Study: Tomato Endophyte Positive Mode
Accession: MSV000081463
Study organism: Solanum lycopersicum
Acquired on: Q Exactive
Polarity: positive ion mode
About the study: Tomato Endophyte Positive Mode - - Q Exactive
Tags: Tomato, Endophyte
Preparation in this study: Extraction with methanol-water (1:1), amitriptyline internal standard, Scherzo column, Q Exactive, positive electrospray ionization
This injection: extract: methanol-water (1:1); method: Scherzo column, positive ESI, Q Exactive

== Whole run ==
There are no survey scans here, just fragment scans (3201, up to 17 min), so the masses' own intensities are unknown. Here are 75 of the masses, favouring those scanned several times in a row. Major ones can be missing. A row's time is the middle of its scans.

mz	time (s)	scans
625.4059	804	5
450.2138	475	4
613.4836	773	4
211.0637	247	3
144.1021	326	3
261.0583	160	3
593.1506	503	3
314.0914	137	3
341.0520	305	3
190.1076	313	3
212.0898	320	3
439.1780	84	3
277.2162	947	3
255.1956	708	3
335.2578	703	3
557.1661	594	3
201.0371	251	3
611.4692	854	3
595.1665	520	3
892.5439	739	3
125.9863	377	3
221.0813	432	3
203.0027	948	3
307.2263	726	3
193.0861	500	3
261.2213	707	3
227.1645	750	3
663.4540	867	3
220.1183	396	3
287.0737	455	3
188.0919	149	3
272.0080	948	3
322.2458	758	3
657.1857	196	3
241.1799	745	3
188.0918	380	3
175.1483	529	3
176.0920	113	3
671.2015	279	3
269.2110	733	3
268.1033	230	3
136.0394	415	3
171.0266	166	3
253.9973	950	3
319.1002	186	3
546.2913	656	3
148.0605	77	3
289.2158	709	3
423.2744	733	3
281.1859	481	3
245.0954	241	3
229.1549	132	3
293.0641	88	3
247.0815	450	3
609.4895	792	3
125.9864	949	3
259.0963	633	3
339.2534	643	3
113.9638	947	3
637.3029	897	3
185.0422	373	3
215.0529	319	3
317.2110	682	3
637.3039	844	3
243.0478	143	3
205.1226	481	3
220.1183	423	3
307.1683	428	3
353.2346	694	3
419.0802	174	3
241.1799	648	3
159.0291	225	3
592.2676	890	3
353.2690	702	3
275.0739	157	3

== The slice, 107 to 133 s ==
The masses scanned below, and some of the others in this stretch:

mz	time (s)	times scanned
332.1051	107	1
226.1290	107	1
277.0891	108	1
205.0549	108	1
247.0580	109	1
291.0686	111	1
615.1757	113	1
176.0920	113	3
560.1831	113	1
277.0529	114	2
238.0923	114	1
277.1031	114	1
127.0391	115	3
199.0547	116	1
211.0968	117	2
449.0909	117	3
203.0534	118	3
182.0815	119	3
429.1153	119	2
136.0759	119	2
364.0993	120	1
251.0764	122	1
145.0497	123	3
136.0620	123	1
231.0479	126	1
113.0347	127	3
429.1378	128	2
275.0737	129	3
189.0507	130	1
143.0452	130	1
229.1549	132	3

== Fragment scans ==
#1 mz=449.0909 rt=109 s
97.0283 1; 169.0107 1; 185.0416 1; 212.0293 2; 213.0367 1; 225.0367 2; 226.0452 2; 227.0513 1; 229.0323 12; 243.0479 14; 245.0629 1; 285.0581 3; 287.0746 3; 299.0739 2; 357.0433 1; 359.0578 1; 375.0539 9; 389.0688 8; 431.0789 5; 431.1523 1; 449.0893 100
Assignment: Tentative composition C15H22NaO14+.
Peaks: 449.0893 = precursor; 431.0789 = C15H20NaO13+ (loss of H2O); 389.0688 = C13H18NaO12+ (loss of C2H4O2); 375.0539 = C12H16NaO12+ (loss of C3H6O2); 359.0578 = C12H16NaO11+ (loss of C3H6O3); 357.0433 = C12H14NaO11+ (loss of C3H8O3); 299.0739 = C11H16NaO8+ (loss of C4H6O6); 287.0746 = C10H16NaO8+ (loss of C5H6O6); 285.0581 = C10H14NaO8+ (loss of C5H8O6); 245.0629 = C8H14NaO7+; 243.0479 = C8H12NaO7+; 229.0323 = C7H10NaO7+; 225.0367 = C8H10NaO6+; 213.0367 = C7H10NaO6+; 185.0416 = C6H10NaO5+; 169.0107 = C5H6NaO5+

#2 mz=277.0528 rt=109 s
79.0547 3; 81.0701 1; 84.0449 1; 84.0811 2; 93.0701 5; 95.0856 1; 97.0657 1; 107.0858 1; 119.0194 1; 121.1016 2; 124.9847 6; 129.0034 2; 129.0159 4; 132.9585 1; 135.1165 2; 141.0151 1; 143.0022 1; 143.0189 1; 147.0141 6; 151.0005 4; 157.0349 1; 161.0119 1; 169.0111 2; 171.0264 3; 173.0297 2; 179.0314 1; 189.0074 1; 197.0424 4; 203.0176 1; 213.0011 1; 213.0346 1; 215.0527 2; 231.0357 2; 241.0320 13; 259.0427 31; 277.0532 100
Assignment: C8H14NaO9+; most likely C8H14O9 as [M+Na]+. No structure assigned.
Peaks: 277.0532 = precursor; 259.0427 = C8H12NaO8+ (loss of H2O); 215.0527 = C7H12NaO6+ (loss of CH2O3); 197.0424 = C7H10NaO5+ (loss of CH4O4); 171.0264 = C5H8NaO5+ (loss of C3H6O4); 169.0111 = C5H6NaO5+ (loss of C3H8O4); 129.0159 = C3H6NaO4+ (loss of C5H8O5); 124.9847 = C3H2NaO4+ (loss of C5H12O5); 79.0547 = C6H7+

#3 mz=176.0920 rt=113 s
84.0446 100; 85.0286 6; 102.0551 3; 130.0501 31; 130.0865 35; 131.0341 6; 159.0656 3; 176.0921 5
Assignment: [M+H]+ of C7H13NO4, probably Poly(gamma-ethyl L-glutamate), CCOC(=O)CCC(N)C(=O)O. Likely class: Carboxylic acids and derivatives.
Peaks: 176.0921 = precursor; 131.0341 = C5H7O4+ (loss of C2H7N); 130.0865 = C6H12NO2+ (loss of CH2O2); 130.0501 = C5H8NO3+ (loss of C2H6O); 85.0286 = C4H5O2+ (loss of C3H9NO2); 84.0446 = C4H6NO+ (loss of C3H8O3)
Possible structures for C7H13NO4 [M+H]+ (probability): Poly(gamma-ethyl L-glutamate), CCOC(=O)CCC(N)C(=O)O, p=77%; none of these, p=23%

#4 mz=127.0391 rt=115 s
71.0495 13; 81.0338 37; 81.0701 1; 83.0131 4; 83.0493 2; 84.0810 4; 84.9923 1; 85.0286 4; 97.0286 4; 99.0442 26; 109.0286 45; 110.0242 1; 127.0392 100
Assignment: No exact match. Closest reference: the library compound, Cc1cc(O)c(C)o1 ([M+H]+ 113.0597), shifted by +13.9793 (+O -H2). Likely C6H6O3, observed as [M+H]+. Most simply CH2 oxidized to a carbonyl, position undetermined. The scaffold is a hypothesis.
Peaks: 127.0392 = precursor; 109.0286 = C6H5O2+ (loss of H2O); 99.0442 = C5H7O2+ (loss of CO); 85.0286 = C4H5O2+ (loss of C2H2O); 84.9923 = C3HO3+ (loss of C3H6); 83.0131 = C4H3O2+ (loss of C2H4O); 81.0338 = C5H5O+ (loss of CH2O2); 71.0495 = C4H7O+ (loss of C2O2)

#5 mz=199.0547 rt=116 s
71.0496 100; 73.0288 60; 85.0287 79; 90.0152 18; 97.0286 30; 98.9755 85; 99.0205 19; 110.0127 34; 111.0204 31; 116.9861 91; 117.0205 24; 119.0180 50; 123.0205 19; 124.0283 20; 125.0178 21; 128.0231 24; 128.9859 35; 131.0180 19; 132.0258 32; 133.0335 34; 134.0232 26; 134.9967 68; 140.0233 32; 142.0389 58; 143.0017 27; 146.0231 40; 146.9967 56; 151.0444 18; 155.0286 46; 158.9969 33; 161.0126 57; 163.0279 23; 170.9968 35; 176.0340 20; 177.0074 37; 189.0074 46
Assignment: Fragments with one fitting formula: 97.0286 C5H5O2+, 85.0287 C4H5O2+, 73.0288 C3H5O2+, 71.0496 C4H7O+. No confident formula. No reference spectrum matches.

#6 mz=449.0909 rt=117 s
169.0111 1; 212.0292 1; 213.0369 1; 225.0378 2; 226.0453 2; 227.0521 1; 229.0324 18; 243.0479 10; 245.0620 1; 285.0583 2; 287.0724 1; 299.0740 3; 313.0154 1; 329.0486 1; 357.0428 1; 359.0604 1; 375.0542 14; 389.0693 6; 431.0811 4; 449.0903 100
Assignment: Tentative composition C15H22NaO14+.
Peaks: 449.0903 = precursor; 431.0811 = C15H20NaO13+ (loss of H2O); 389.0693 = C13H18NaO12+ (loss of C2H4O2); 375.0542 = C12H16NaO12+ (loss of C3H6O2); 357.0428 = C12H14NaO11+ (loss of C3H8O3); 329.0486 = C11H14NaO10+ (loss of C4H8O4); 299.0740 = C11H16NaO8+ (loss of C4H6O6); 285.0583 = C10H14NaO8+ (loss of C5H8O6); 243.0479 = C8H12NaO7+; 229.0324 = C7H10NaO7+; 227.0521 = C8H12NaO6+; 225.0378 = C8H10NaO6+; 213.0369 = C7H10NaO6+

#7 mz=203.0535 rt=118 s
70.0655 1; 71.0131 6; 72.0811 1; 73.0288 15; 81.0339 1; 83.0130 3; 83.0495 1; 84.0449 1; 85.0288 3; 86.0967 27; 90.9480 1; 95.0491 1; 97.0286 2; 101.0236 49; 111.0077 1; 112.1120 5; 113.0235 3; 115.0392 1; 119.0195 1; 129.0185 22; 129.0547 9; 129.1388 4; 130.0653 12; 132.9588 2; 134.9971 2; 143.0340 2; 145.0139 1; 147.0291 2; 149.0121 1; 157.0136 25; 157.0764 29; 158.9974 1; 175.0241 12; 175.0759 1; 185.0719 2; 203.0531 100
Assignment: Fragments with one fitting formula: 157.0764 C10H9N2+, 157.0136 C6H5O5+, 129.0547 C6H9O3+, 129.0185 C5H5O4+, 113.0235 C5H5O3+, 101.0236 C4H5O3+, 85.0288 C4H5O2+, 83.0130 C4H3O2+, 73.0288 C3H5O2+, 71.0131 C3H3O2+. No confident formula. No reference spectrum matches.

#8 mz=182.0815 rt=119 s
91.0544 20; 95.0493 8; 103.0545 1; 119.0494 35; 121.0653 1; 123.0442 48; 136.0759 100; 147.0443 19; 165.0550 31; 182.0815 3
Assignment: Tyrosine, C9H11NO3, [M+H]+, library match (level 2). SMILES NC(Cc1ccc(O)cc1)C(=O)O Stereochemistry is not determined. (Carboxylic acids and derivatives).
Peaks: 182.0815 = precursor; 165.0550 = C9H9O3+ (loss of NH3); 147.0443 = C9H7O2+ (loss of H2O + NH3); 136.0759 = C8H10NO+ (loss of CH2O2); 123.0442 = C7H7O2+ (loss of C2H5NO); 119.0494 = C8H7O+ (loss of CH5NO2); 95.0493 = C6H7O+ (loss of C3H5NO2); 91.0544 = C7H7+ (loss of C2H5NO3)

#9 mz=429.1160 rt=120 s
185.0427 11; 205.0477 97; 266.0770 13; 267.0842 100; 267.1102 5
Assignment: Tentative composition C20H22NaO9+.
Peaks: 267.0842 = C11H16NaO6+ (loss of C9H6O3); 266.0770 = C11H15NaO6+•; 205.0477 = C9H10NaO4+; 185.0427 = C6H10NaO5+

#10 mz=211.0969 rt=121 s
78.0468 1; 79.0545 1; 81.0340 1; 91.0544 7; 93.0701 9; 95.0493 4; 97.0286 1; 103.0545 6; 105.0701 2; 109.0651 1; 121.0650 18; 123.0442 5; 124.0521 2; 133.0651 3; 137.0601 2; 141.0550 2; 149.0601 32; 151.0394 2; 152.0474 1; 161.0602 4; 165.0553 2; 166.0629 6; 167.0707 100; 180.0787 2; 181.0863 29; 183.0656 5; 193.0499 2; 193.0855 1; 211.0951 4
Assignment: Ion formula C11H15O4+; adduct and structure open.
Peaks: 211.0951 = precursor; 183.0656 = C9H11O4+ (loss of C2H4); 181.0863 = C10H13O3+ (loss of CH2O); 167.0707 = C9H11O3+ (loss of C2H4O); 161.0602 = C10H9O2+; 149.0601 = C9H9O2+ (loss of C2H6O2); 123.0442 = C7H7O2+ (loss of C4H8O2); 121.0650 = C8H9O+ (loss of C3H6O3); 103.0545 = C8H7+ (loss of C3H8O4); 93.0701 = C7H9+ (loss of C4H6O4); 91.0544 = C7H7+ (loss of C4H8O4)

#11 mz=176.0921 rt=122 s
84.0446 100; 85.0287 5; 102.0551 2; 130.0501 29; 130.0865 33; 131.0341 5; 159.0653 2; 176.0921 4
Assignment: [M+H]+ of C7H13NO4, probably Poly(gamma-ethyl L-glutamate), CCOC(=O)CCC(N)C(=O)O. Likely class: Carboxylic acids and derivatives.
Peaks: 176.0921 = precursor; 131.0341 = C5H7O4+ (loss of C2H7N); 130.0865 = C6H12NO2+ (loss of CH2O2); 130.0501 = C5H8NO3+ (loss of C2H6O); 85.0287 = C4H5O2+ (loss of C3H9NO2); 84.0446 = C4H6NO+ (loss of C3H8O3)
Possible structures for C7H13NO4 [M+H]+ (probability): Poly(gamma-ethyl L-glutamate), CCOC(=O)CCC(N)C(=O)O, p=77%; none of these, p=23%

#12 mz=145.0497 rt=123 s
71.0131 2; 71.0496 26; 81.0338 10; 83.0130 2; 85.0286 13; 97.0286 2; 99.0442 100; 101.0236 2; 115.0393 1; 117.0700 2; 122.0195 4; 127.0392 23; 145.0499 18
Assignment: Ion formula C6H9O4+; adduct and structure open.
Peaks: 145.0499 = precursor; 127.0392 = C6H7O3+ (loss of H2O); 99.0442 = C5H7O2+ (loss of CH2O2); 85.0286 = C4H5O2+ (loss of C2H4O2); 81.0338 = C5H5O+ (loss of CH2O2 + H2O); 71.0496 = C4H7O+ (loss of C2H2O3)

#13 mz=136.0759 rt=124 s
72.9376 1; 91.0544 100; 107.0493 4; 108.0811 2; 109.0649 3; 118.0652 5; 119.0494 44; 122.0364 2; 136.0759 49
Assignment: Ion formula C8H10NO+; adduct and structure open.
Peaks: 136.0759 = precursor; 119.0494 = C8H7O+ (loss of NH3); 118.0652 = C8H8N+ (loss of H2O); 107.0493 = C7H7O+ (loss of CH3N); 91.0544 = C7H7+ (loss of CH3NO)

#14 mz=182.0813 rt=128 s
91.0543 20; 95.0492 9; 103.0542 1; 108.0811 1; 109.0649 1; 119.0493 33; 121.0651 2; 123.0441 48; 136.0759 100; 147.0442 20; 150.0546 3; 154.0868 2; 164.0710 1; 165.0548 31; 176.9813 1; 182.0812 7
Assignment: Ion formula C9H12NO3+; adduct and structure open. Likely class: Carboxylic acids and derivatives.
Peaks: 182.0812 = precursor; 165.0548 = C9H9O3+ (loss of NH3); 147.0442 = C9H7O2+ (loss of H2O + NH3); 136.0759 = C8H10NO+ (loss of CH2O2); 123.0441 = C7H7O2+ (loss of C2H5NO); 119.0493 = C8H7O+ (loss of CH5NO2); 95.0492 = C6H7O+ (loss of C3H5NO2); 91.0543 = C7H7+ (loss of C2H5NO3)

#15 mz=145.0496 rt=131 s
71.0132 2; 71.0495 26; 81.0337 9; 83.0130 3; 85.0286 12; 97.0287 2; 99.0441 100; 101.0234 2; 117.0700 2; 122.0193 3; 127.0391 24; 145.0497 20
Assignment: Ion formula C6H9O4+; adduct and structure open.
Peaks: 145.0497 = precursor; 127.0391 = C6H7O3+ (loss of H2O); 99.0441 = C5H7O2+ (loss of CH2O2); 85.0286 = C4H5O2+ (loss of C2H4O2); 81.0337 = C5H5O+ (loss of CH2O2 + H2O); 71.0495 = C4H7O+ (loss of C2H2O3)

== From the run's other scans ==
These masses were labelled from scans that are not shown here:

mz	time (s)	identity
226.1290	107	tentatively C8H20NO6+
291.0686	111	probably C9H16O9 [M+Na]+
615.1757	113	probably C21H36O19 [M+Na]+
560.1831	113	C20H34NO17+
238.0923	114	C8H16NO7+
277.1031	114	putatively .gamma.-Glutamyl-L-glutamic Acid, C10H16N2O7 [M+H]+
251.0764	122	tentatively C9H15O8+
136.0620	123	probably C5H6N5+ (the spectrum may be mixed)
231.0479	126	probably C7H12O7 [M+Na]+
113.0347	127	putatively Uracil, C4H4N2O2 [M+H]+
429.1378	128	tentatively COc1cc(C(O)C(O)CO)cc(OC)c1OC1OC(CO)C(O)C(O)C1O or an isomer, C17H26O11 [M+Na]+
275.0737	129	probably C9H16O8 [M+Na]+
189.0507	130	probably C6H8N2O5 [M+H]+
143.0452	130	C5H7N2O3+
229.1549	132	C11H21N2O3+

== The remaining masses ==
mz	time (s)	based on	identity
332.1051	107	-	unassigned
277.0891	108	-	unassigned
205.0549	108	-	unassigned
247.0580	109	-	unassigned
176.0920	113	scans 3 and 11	likely Poly(gamma-ethyl L-glutamate), C7H13NO4 [M+H]+
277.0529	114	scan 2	probably C8H14O9 [M+Na]+
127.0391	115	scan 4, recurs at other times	probably C6H6O3 [M+H]+ (perhaps background, or a peak's tail)
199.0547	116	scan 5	unassigned
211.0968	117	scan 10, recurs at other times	C11H15O4+ (perhaps background, or a peak's tail)
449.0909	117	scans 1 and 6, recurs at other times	tentatively C15H22NaO14+ (perhaps background, or a peak's tail)
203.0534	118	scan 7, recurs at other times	unassigned (perhaps background, or a peak's tail)
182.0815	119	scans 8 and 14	putatively Tyrosine, C9H11NO3 [M+H]+
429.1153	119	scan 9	tentatively C20H22NaO9+
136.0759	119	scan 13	C8H10NO+
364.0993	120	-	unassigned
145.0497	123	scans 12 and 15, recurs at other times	C6H9O4+ (perhaps background, or a peak's tail)